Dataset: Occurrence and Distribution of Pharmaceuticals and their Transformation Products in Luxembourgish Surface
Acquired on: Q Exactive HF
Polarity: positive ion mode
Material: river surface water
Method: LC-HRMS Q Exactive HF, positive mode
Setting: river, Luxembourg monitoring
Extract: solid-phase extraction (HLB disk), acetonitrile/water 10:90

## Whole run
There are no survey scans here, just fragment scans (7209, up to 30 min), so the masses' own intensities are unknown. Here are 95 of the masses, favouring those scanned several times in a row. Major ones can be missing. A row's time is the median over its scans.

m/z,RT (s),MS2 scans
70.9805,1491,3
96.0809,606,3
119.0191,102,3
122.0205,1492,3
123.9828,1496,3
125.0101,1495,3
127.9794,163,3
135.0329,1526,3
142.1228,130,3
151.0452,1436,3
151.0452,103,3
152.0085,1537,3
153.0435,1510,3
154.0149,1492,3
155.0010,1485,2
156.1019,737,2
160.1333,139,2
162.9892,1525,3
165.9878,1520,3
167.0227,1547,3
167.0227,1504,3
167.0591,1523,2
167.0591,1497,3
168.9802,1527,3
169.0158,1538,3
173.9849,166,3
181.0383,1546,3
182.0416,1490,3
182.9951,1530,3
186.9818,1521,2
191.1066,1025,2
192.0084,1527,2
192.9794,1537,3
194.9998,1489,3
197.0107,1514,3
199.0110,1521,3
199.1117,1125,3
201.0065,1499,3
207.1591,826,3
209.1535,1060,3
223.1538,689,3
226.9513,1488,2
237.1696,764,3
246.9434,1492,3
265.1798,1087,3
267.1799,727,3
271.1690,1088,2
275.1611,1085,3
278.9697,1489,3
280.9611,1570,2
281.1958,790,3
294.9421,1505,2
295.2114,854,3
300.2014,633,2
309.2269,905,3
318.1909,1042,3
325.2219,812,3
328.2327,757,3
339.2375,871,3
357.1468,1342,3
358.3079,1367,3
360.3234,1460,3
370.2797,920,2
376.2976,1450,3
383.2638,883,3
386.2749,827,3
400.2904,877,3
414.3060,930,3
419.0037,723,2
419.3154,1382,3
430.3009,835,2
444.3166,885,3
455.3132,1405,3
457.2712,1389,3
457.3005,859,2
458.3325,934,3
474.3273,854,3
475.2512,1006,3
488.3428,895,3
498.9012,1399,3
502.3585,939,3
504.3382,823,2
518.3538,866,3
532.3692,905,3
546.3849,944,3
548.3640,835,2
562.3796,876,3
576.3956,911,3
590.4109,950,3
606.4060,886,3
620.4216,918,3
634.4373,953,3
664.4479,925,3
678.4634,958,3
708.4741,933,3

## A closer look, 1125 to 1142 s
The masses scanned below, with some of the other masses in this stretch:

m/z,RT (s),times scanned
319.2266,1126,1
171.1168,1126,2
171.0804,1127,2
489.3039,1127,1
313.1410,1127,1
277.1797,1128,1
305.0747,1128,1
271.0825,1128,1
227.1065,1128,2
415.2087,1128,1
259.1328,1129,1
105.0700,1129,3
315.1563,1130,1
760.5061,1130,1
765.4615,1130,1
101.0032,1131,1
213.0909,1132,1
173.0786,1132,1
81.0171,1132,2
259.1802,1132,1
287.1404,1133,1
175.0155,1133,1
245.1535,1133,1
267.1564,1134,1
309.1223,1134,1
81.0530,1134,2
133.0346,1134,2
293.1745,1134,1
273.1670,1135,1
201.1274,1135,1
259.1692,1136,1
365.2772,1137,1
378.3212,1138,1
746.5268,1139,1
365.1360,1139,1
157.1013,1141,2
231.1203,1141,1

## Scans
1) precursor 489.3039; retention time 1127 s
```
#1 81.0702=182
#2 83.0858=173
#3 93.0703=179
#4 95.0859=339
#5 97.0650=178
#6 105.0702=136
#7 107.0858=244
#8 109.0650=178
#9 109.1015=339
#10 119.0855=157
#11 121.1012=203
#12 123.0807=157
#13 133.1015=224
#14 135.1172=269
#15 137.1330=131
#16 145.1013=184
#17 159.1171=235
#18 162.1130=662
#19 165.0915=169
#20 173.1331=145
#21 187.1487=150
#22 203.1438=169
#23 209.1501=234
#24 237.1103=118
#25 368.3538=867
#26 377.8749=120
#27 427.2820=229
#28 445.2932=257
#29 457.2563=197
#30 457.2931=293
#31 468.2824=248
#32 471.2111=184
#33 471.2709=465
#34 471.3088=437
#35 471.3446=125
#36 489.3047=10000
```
By mass alone: 173.1331 C13H17+, 162.1130 C7H16NO3+, 159.1171 C12H15+, 145.1013 C11H13+, 137.1330 C10H17+, 135.1172 C10H15+, 133.1015 C10H13+, 123.0807 C8H11O+, 121.1012 C9H13+, 119.0855 C9H11+, 109.1015 C8H13+, 109.0650 C7H9O+, 107.0858 C8H11+, 105.0702 C8H9+, 97.0650 C6H9O+, 95.0859 C7H11+, 93.0703 C7H9+, 83.0858 C6H11+, 81.0702 C6H9+. No formula scored well. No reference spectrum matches.

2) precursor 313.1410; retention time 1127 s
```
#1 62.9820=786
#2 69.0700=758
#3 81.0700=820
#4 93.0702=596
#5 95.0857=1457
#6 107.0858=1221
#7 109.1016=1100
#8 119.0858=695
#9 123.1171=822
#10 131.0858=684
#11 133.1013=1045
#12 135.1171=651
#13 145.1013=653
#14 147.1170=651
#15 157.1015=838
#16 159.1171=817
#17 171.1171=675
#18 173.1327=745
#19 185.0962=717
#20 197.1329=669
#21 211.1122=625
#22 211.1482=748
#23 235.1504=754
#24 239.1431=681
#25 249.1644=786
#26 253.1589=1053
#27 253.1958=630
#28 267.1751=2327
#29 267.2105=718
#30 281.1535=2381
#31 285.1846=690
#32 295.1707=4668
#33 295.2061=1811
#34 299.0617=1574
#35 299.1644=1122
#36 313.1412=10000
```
By mass alone: 173.1327 C13H17+, 171.1171 C13H15+, 159.1171 C12H15+, 157.1015 C12H13+, 147.1170 C11H15+, 145.1013 C11H13+, 135.1171 C10H15+, 133.1013 C10H13+, 131.0858 C10H11+, 123.1171 C9H15+, 119.0858 C9H11+, 109.1016 C8H13+, 107.0858 C8H11+, 95.0857 C7H11+, 93.0702 C7H9+, 81.0700 C6H9+, 69.0700 C5H9+. No formula scored well. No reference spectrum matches.

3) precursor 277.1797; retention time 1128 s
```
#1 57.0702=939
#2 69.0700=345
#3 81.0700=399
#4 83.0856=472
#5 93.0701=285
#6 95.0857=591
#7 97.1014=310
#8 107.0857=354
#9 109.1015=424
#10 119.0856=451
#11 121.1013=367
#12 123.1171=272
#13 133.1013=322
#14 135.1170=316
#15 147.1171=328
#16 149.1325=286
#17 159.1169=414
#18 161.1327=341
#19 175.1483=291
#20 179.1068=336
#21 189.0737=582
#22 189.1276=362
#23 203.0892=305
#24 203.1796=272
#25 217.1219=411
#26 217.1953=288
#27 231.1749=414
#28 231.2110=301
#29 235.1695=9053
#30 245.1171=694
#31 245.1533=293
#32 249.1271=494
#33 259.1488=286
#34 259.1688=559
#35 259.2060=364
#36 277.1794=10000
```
Ion formula C17H25O3+; adduct and structure open.
Fragment ions: 57.0702 C4H9+; 81.0700 C6H9+; 83.0856 C6H11+; 95.0857 C7H11+; 109.1015 C8H13+; 119.0856 C9H11+; 121.1013 C9H13+; 159.1169 C12H15+; 189.1276 C13H17O+; 217.1219 C14H17O2+; 231.1749 C16H23O+; 235.1695 C15H23O2+; 259.1688 C17H23O2+; 277.1794 precursor

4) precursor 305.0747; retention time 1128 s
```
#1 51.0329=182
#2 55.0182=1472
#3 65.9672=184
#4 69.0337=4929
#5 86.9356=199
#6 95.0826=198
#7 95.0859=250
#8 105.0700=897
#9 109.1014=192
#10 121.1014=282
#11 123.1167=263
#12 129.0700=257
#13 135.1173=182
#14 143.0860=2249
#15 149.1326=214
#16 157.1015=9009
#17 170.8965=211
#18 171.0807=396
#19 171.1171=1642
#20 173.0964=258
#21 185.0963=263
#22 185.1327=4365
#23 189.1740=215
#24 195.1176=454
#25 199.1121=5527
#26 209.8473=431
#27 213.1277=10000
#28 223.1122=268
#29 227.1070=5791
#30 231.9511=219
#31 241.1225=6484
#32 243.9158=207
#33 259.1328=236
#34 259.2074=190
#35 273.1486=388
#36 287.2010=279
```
By mass alone: 105.0700 C8H9+, 69.0337 C4H5O+, 55.0182 C3H3O+. Formula candidates: C16H18O2PS+ 0.15. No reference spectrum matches.

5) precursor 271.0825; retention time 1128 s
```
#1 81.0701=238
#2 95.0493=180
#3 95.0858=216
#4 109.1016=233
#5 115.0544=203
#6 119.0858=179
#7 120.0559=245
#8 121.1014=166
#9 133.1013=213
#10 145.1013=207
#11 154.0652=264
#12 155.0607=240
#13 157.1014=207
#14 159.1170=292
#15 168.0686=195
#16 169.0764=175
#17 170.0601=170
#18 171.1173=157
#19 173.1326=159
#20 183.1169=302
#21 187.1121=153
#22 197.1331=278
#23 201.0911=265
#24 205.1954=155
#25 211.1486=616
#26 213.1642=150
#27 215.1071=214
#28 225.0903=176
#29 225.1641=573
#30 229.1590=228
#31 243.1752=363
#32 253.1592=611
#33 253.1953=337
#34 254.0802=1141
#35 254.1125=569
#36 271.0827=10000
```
Neutral losses: C6H8O6 to 95.0493. By mass alone: 133.1013 C10H13+, 121.1014 C9H13+, 120.0559 C6H6N3+, 119.0858 C9H11+, 115.0544 C9H7+, 109.1016 C8H13+, 95.0858 C7H11+, 95.0493 C6H7O+, 81.0701 C6H9+. No formula scored well. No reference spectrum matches.

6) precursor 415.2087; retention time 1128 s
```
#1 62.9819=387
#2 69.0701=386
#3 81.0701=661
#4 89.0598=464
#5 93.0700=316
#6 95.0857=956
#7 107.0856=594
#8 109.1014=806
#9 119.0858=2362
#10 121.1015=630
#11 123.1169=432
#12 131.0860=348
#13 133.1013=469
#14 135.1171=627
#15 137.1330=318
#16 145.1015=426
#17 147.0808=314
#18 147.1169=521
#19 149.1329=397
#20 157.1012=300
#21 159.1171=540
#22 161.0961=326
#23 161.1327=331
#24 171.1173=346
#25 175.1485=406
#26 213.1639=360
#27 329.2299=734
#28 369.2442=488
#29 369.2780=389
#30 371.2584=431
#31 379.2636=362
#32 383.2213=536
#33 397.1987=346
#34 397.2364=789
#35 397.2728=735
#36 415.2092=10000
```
Ion formula C22H32NaO6+; adduct and structure open.
Fragment ions: 69.0701 C5H9+; 81.0701 C6H9+; 93.0700 C7H9+; 95.0857 C7H11+; 107.0856 C8H11+; 109.1014 C8H13+; 119.0858 C9H11+; 121.1015 C9H13+; 123.1169 C9H15+; 131.0860 C10H11+; 133.1013 C10H13+; 135.1171 C10H15+; 137.1330 C10H17+; 145.1015 C11H13+; 147.0808 C10H11O+; 147.1169 C11H15+; 149.1329 C11H17+; 157.1012 C12H13+; 159.1171 C12H15+; 161.0961 C11H13O+; 161.1327 C12H17+; 171.1173 C13H15+; 175.1485 C13H19+; 213.1639 C16H21+; 397.1987 C22H30NaO5+; 415.2092 precursor

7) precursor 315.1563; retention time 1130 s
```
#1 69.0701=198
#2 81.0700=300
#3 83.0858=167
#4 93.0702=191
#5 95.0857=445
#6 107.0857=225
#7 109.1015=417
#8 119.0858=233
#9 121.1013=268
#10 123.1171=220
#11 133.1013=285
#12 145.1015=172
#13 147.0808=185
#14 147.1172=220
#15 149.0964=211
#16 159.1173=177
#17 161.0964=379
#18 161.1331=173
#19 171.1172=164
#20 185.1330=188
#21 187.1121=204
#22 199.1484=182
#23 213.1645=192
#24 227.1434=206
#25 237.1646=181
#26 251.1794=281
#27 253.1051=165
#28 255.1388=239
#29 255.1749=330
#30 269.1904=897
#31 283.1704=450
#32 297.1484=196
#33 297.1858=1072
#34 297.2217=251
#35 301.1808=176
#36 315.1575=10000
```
Tentative composition C17H24NaO4+. This scan alone may not settle the call.
Fragment ions: 69.0701 C5H9+; 81.0700 C6H9+; 83.0858 C6H11+; 93.0702 C7H9+; 95.0857 C7H11+; 107.0857 C8H11+; 109.1015 C8H13+; 119.0858 C9H11+; 121.1013 C9H13+; 123.1171 C9H15+; 133.1013 C10H13+; 145.1015 C11H13+; 147.0808 C10H11O+; 147.1172 C11H15+; 149.0964 C10H13O+; 159.1173 C12H15+; 161.0964 C11H13O+; 161.1331 C12H17+; 171.1172 C13H15+; 185.1330 C14H17+; 187.1121 C13H15O+; 199.1484 C15H19+; 213.1645 C16H21+; 227.1434 C16H19O+; 255.1388 C17H19O2+; 315.1575 precursor

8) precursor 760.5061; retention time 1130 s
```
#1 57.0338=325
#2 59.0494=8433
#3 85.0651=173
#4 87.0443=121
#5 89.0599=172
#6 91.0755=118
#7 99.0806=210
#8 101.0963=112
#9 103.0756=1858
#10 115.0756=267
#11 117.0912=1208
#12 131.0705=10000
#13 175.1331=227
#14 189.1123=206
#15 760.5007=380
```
By mass alone: 131.0705 C6H11O3+, 117.0912 C6H13O2+, 103.0756 C5H11O2+, 59.0494 C3H7O+. No formula scored well. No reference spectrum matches.

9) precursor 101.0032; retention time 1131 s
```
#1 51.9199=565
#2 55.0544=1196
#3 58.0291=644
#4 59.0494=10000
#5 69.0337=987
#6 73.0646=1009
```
Ion formula C2H6NaOS+; adduct and structure open. This ion alone may not settle the call.

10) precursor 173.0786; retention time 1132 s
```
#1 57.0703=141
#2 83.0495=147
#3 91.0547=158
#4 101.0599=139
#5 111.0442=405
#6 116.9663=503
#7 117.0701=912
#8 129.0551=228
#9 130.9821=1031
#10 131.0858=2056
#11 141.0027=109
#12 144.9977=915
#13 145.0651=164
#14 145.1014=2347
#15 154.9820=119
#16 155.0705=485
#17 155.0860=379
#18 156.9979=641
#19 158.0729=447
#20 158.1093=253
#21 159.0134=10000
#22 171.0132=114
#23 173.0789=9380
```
Tentative composition C6H14NaO4+. This ion alone may not settle the call.

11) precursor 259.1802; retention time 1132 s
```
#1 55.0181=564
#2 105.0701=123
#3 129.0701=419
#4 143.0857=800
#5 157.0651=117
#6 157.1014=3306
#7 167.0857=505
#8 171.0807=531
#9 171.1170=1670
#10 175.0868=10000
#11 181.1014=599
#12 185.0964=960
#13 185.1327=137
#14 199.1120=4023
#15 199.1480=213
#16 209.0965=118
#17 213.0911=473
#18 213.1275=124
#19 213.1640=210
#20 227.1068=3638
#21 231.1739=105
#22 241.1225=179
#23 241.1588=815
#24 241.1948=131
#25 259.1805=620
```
Tentative composition C16H23N2O+.
Fragment ions: 55.0181 C3H3O+; 129.0701 C10H9+; 143.0857 C11H11+; 157.1014 C12H13+; 167.0857 C13H11+; 171.0807 C12H11O+; 171.1170 C13H15+; 175.0868 C10H11N2O+; 181.1014 C14H13+; 185.0964 C13H13O+; 199.1120 C14H15O+; 259.1805 precursor
Possible structures for C16H22N2O [M+H]+ (probability): CCC(C)C(C)Nc1cc(OC)cc2cccnc12 (in silico): 13%; not listed: 87%

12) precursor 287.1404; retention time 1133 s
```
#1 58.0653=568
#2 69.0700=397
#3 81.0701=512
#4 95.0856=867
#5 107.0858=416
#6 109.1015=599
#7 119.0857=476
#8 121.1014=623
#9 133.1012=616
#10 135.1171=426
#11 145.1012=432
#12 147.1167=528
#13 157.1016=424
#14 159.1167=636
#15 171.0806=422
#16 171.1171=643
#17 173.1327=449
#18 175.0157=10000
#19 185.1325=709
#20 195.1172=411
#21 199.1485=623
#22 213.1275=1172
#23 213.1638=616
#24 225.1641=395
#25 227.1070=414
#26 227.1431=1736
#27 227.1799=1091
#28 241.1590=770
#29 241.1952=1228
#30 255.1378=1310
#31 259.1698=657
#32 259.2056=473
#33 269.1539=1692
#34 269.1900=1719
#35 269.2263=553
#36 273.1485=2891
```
By mass alone: 171.1171 C13H15+, 159.1167 C12H15+, 147.1167 C11H15+, 133.1012 C10H13+, 121.1014 C9H13+, 109.1015 C8H13+, 95.0856 C7H11+, 81.0701 C6H9+, 58.0653 C3H8N+. No formula scored well. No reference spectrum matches.

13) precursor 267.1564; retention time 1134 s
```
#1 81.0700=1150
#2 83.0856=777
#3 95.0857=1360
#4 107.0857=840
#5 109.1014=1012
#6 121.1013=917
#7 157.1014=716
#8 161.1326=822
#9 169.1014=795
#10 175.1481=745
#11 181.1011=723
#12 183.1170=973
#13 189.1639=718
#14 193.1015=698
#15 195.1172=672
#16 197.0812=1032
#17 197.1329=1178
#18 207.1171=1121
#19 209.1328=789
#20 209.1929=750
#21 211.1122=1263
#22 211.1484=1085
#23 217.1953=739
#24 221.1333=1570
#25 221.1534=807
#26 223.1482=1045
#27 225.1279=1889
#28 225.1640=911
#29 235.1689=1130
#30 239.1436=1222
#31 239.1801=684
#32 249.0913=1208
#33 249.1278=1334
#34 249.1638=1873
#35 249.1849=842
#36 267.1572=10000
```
Tentative composition C13H24NaO4+. This ion alone may not settle the call.

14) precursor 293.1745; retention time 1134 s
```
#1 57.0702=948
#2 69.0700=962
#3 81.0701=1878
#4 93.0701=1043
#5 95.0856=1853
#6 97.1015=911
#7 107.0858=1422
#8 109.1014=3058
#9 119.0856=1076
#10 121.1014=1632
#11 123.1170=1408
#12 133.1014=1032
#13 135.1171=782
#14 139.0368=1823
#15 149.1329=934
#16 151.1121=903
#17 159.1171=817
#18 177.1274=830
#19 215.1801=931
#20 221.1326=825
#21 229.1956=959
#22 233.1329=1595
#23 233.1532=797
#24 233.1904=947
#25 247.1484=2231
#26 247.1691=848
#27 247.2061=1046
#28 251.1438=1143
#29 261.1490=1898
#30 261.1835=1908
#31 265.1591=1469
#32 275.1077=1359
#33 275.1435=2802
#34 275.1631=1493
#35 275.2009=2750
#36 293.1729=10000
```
Neutral losses: H2O to 275.1631, CH4O to 261.1490, CH2O2 to 247.1691, C2H4O2 to 233.1532. By mass alone: 159.1171 C12H15+, 151.1121 C10H15O+, 149.1329 C11H17+, 135.1171 C10H15+, 133.1014 C10H13+, 123.1170 C9H15+, 121.1014 C9H13+, 119.0856 C9H11+, 109.1014 C8H13+, 107.0858 C8H11+, 97.1015 C7H13+, 95.0856 C7H11+, 93.0701 C7H9+, 81.0701 C6H9+, 69.0700 C5H9+, 57.0702 C4H9+. No formula scored well. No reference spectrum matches.

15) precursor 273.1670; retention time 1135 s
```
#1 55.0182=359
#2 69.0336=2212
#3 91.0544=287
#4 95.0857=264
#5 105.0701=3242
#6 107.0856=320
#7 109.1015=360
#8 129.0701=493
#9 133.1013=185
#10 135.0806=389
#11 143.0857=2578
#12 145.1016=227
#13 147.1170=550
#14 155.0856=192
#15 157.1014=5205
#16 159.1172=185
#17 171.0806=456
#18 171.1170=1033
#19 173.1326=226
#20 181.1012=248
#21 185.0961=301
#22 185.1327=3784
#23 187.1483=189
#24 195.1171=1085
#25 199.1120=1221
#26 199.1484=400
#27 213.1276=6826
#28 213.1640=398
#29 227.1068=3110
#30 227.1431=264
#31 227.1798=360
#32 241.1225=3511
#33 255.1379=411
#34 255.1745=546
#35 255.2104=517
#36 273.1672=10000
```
By mass alone: 171.1170 C13H15+, 157.1014 C12H13+, 147.1170 C11H15+, 143.0857 C11H11+, 129.0701 C10H9+, 109.1015 C8H13+, 105.0701 C8H9+, 69.0336 C4H5O+, 55.0182 C3H3O+. No formula scored well. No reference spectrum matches.

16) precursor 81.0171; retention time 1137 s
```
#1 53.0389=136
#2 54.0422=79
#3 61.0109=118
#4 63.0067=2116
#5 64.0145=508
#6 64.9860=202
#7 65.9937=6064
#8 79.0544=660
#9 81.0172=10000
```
Neutral losses: H2O to 63.0067. No formula scored well. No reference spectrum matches.

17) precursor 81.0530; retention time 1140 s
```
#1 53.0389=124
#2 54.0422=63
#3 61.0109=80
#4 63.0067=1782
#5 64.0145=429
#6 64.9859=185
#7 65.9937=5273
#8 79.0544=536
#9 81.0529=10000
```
Tentative composition C5H6N+. What was isolated is the M+1 isotope of that ion.

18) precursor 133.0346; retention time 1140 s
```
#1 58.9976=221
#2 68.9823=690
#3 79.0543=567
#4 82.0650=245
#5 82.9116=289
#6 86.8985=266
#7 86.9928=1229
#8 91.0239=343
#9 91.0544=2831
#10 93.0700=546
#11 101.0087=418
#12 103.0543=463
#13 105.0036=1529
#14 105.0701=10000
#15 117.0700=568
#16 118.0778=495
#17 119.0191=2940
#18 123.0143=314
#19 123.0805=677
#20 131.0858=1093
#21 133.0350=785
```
Reads as magnesium adduct ion (MgC3H9O4+). This scan alone may not settle the call.

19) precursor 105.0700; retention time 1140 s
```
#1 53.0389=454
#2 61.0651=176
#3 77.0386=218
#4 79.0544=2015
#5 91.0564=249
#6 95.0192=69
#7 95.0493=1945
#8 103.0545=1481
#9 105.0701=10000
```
Ion formula C8H9+; adduct and structure open.

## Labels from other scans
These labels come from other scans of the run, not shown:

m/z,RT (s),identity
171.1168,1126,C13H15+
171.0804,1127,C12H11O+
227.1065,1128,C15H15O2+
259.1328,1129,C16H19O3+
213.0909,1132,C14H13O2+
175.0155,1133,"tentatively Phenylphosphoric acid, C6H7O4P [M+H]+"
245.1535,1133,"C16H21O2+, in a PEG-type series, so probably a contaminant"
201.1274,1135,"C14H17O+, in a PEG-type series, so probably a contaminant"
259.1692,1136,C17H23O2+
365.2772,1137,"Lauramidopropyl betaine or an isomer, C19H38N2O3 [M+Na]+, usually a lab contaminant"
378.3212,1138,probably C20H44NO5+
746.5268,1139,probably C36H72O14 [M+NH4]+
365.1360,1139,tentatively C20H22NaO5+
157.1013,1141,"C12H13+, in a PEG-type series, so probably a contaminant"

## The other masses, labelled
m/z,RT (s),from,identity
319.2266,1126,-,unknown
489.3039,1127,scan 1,unknown
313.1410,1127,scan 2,unknown
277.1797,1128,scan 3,C17H25O3+
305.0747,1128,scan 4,unknown
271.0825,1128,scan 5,unknown
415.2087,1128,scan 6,C22H32NaO6+
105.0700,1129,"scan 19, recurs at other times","probably C8H9+ (perhaps background, or a peak's tail)"
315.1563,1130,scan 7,tentatively C17H24NaO4+
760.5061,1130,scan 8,unknown
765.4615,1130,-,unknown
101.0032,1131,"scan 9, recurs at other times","probably C2H6NaOS+ (perhaps background, or a peak's tail)"
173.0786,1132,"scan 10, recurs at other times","tentatively C6H14NaO4+ (perhaps background, or a peak's tail)"
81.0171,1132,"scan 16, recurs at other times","unknown (perhaps background, or a peak's tail)"
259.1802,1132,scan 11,tentatively C16H23N2O+
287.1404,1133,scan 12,unknown
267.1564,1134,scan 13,tentatively C13H24NaO4+
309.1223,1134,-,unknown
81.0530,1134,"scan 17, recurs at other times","perhaps an isotope peak of C5H6N+ (perhaps background, or a peak's tail)"
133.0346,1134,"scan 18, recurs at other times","probably a magnesium adduct ion (perhaps background, or a peak's tail)"
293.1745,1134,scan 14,unknown
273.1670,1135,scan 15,unknown
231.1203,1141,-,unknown